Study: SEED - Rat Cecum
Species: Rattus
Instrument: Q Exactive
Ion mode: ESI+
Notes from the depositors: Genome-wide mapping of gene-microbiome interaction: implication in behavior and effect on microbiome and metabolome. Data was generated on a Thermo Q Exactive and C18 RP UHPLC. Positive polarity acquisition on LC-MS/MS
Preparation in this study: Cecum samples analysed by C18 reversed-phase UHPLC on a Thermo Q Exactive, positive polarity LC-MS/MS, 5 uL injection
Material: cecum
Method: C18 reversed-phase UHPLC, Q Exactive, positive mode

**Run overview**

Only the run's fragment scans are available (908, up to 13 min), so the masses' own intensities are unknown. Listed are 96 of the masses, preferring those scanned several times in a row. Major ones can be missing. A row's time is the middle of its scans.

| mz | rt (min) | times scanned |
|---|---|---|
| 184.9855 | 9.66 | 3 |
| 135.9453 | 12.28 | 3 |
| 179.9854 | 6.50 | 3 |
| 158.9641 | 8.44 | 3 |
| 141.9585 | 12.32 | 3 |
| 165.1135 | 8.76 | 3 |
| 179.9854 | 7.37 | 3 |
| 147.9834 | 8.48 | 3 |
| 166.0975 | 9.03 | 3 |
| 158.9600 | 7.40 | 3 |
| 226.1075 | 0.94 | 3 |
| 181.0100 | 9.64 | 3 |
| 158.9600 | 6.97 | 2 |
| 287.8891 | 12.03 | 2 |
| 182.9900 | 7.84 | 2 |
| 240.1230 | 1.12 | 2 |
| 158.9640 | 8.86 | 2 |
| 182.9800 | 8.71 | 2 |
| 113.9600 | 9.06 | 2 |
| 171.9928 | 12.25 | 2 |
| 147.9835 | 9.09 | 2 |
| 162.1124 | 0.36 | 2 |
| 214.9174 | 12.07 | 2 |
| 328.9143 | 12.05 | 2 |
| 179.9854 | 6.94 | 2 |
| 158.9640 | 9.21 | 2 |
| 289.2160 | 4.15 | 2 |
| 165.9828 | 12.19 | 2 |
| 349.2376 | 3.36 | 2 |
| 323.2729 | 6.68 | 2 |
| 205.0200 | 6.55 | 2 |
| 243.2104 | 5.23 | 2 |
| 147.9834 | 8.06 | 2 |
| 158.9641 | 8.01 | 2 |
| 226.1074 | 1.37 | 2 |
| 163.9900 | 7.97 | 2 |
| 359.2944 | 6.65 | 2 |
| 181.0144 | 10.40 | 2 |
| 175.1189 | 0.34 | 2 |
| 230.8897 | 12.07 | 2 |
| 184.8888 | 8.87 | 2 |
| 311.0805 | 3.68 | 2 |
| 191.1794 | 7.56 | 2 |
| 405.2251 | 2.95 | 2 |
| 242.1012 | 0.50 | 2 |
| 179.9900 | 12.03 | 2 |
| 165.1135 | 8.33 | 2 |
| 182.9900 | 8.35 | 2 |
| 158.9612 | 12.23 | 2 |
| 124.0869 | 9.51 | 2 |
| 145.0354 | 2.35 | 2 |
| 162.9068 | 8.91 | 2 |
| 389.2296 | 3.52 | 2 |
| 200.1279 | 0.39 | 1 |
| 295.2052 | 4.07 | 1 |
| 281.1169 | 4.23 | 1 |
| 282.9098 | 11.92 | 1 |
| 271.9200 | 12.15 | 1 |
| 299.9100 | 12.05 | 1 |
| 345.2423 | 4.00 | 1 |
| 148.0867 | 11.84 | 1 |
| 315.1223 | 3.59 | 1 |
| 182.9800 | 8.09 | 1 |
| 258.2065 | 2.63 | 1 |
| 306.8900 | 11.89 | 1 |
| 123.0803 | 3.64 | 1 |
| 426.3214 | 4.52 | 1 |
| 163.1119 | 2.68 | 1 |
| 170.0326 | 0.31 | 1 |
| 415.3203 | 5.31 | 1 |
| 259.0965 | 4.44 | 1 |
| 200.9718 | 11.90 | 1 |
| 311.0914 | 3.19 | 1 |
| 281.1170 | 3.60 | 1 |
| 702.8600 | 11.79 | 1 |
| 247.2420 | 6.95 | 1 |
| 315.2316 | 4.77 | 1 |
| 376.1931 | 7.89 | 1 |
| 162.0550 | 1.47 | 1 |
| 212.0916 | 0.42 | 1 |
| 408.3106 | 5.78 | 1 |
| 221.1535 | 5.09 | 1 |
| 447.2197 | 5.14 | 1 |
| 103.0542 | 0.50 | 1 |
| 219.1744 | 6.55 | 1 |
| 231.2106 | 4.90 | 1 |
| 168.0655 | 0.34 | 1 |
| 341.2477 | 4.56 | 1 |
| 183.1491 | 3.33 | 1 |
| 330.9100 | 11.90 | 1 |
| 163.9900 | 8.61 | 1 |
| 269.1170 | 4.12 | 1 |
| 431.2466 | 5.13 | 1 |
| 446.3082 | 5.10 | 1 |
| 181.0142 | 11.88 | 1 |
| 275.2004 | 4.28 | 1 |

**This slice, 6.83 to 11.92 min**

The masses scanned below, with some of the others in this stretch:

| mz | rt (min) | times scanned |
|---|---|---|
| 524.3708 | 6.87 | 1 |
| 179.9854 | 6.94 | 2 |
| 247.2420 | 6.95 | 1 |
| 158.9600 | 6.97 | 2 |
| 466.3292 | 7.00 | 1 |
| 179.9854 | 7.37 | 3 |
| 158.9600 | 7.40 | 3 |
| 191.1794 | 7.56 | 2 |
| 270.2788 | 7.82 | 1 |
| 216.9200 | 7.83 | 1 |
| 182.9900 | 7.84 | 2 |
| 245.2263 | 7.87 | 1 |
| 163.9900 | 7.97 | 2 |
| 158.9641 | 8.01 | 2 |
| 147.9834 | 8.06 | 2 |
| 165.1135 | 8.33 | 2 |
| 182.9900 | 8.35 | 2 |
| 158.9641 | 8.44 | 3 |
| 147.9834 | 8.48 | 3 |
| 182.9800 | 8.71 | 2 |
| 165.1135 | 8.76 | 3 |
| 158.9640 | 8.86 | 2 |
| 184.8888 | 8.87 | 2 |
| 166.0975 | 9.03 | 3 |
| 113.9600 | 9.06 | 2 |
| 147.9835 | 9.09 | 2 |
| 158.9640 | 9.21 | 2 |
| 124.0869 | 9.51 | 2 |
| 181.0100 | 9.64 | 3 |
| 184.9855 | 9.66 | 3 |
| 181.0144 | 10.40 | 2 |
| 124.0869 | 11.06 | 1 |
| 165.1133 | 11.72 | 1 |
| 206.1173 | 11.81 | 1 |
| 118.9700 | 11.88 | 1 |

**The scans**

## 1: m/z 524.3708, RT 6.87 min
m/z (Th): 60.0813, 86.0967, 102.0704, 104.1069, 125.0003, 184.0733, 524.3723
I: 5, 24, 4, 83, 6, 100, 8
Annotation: Level 3: LPC 18:0 | C26H54NO7P | [M+H]+.
Annotated peaks: 524.3723: C26H55NO7P+ (precursor); 184.0733: C5H15NO4P+; 125.0003: C2H6O4P+; 104.1069: C5H14NO+; 86.0967: C5H12N+; 60.0813: C3H10N+

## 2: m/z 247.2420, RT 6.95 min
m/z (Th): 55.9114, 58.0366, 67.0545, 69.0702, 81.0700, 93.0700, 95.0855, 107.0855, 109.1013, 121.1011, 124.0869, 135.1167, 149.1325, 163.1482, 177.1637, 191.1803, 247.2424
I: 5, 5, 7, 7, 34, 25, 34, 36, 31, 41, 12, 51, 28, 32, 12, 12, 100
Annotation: Ion formula C18H31+; adduct and structure open.
Annotated peaks: 247.2424: C18H31+ (precursor); 191.1803: C14H23+ (C4H8 lost); 177.1637: C13H21+ (C5H10 lost); 163.1482: C12H19+ (C6H12 lost); 149.1325: C11H17+ (C7H14 lost); 135.1167: C10H15+; 121.1011: C9H13+; 109.1013: C8H13+; 107.0855: C8H11+; 95.0855: C7H11+; 93.0700: C7H9+; 81.0700: C6H9+; 69.0702: C5H9+; 67.0545: C5H7+

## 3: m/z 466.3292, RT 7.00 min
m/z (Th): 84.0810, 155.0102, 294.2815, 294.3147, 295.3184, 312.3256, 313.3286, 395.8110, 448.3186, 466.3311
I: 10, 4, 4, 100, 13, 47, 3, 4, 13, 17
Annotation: Likely formula C23H48NO6P ([M+H]+, ion C23H49NO6P+). Likely class: Glycerophospholipids.
Candidates for C23H48NO6P [M+H]+, with the chance of each: CCCCCCCCC=CCCCCCCCCNCCOP(=O)(O)OCC(O)CO (in silico) (0.09); none of these (0.91)
Annotated peaks: 466.3311: C23H49NO6P+ (precursor); 448.3186: C23H47NO5P+ (H2O lost); 312.3256: C20H42NO+; 294.3147: C20H40N+; 84.0810: C5H10N+

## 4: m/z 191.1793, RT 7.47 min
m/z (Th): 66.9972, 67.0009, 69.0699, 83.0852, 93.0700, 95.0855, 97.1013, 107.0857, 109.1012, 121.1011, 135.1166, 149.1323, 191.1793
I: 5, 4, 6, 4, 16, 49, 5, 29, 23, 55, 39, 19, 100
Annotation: Ion formula C14H23+; adduct and structure open.
Annotated peaks: 191.1793: C14H23+ (precursor); 149.1323: C11H17+ (C3H6 lost); 135.1166: C10H15+ (C4H8 lost); 121.1011: C9H13+ (C5H10 lost); 109.1012: C8H13+ (C6H10 lost); 107.0857: C8H11+ (C6H12 lost); 97.1013: C7H13+ (C7H10 lost); 95.0855: C7H11+ (C7H12 lost); 93.0700: C7H9+ (C7H14 lost); 83.0852: C6H11+; 69.0699: C5H9+

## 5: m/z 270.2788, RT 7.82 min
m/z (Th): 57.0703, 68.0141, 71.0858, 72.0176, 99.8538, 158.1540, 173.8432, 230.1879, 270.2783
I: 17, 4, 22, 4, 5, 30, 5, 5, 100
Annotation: Likely formula C17H35NO ([M+H]+, ion C17H36NO+).
Candidates for C17H35NO [M+H]+, with the chance of each: N,N-bis(2-ethylhexyl)formamide, CCCCC(CC)CN(C=O)CC(CC)CCCC (0.28); N,N-dioctylformamide, CCCCCCCCN(C=O)CCCCCCCC (0.06); N-octylnonanamide, CCCCCCCCNC(=O)CCCCCCCC (0.04); none of these (0.62)
Annotated peaks: 270.2783: C17H36NO+ (precursor); 158.1540: C9H20NO+; 71.0858: C5H11+; 57.0703: C4H9+

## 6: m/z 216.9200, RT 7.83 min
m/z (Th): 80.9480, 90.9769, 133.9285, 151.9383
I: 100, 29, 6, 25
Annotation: Reads as inorganic or metal-containing ion.

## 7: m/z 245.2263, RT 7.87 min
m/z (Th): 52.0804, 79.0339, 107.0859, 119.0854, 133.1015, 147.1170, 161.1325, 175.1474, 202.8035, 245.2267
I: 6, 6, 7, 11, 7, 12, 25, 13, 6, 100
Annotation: Ion formula C18H29+; adduct and structure open.
Annotated peaks: 245.2267: C18H29+ (precursor); 175.1474: C13H19+ (C5H10 lost); 161.1325: C12H17+ (C6H12 lost); 147.1170: C11H15+ (C7H14 lost); 133.1015: C10H13+; 119.0854: C9H11+; 107.0859: C8H11+

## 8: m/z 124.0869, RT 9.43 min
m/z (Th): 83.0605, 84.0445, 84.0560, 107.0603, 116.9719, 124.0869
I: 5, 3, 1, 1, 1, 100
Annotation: Ion formula C6H10N3+; adduct and structure open. Likely class: Diazines.
Annotated peaks: 124.0869: C6H10N3+ (precursor); 107.0603: C6H7N2+ (NH3 lost); 84.0560: C3H6N3+ (C3H4 lost); 83.0605: C4H7N2+ (C2H3N lost)

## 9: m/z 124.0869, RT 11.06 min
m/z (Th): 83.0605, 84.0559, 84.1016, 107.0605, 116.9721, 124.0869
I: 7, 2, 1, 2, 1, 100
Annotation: Ion formula C6H10N3+; adduct and structure open.
Annotated peaks: 124.0869: C6H10N3+ (precursor); 107.0605: C6H7N2+ (NH3 lost); 84.0559: C3H6N3+ (C3H4 lost); 83.0605: C4H7N2+ (C2H3N lost)

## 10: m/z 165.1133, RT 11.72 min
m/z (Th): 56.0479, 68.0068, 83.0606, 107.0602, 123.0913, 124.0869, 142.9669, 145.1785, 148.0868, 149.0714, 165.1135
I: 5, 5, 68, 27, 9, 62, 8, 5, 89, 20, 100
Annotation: Ion formula C8H13N4+; adduct and structure open.
Annotated peaks: 165.1135: C8H13N4+ (precursor); 148.0868: C8H10N3+ (NH3 lost); 124.0869: C6H10N3+ (C2H3N lost); 123.0913: C7H11N2+ (CH2N2 lost); 107.0602: C6H7N2+ (C2H6N2 lost); 83.0606: C4H7N2+ (C4H6N2 lost)

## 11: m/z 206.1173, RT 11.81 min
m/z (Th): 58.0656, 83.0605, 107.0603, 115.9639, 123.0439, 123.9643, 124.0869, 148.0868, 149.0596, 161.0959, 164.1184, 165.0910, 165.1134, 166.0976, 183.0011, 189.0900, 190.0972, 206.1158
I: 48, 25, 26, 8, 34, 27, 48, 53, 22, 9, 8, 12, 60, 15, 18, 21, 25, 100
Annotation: Mass differences fit NH3 to 189.0900, CH3NO to 161.0959. Fragments with one fitting formula: 166.0976 C8H12N3O+, 165.1134 C8H13N4+, 164.1184 C9H14N3+, 148.0868 C8H10N3+, 123.0439 C7H7O2+, 83.0605 C4H7N2+, 58.0656 C3H8N+.

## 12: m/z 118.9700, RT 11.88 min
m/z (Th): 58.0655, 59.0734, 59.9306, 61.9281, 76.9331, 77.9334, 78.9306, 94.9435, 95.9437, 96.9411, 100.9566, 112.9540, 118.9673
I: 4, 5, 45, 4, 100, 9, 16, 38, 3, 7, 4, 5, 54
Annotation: Reads as inorganic or metal-containing ion.

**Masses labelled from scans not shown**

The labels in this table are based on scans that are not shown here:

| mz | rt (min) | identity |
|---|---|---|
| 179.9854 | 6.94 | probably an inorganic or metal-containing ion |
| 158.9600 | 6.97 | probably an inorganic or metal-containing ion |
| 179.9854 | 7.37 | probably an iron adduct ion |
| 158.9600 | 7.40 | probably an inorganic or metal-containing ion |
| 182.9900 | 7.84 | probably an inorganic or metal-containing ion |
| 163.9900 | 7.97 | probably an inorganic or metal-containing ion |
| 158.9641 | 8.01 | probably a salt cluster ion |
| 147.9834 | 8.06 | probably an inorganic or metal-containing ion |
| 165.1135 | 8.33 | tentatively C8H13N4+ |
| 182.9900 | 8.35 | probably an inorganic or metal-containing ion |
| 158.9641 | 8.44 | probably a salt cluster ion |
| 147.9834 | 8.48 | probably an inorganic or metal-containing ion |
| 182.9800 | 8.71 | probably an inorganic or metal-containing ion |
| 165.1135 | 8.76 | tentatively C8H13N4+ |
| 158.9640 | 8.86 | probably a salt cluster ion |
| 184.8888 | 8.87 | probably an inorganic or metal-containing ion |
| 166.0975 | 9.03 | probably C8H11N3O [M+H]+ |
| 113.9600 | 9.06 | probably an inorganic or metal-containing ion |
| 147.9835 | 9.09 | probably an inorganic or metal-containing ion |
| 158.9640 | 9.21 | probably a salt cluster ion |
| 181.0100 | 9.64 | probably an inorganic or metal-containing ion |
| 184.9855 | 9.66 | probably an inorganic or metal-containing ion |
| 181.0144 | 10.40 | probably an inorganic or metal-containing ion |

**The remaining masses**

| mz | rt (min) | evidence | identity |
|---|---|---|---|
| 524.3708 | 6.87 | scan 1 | LPC 18:0, C26H54NO7P [M+H]+ |
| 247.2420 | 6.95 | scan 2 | C18H31+ |
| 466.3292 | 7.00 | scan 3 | probably C23H48NO6P [M+H]+ |
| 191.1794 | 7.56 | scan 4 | C14H23+ |
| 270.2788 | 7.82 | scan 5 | probably C17H35NO [M+H]+ |
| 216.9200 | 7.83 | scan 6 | probably an inorganic or metal-containing ion |
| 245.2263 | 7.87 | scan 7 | C18H29+ |
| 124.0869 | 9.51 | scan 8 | C6H10N3+ |
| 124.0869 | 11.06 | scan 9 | C6H10N3+ |
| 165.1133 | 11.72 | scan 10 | C8H13N4+ |
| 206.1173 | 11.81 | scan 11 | not assigned |
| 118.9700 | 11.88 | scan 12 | probably an inorganic or metal-containing ion |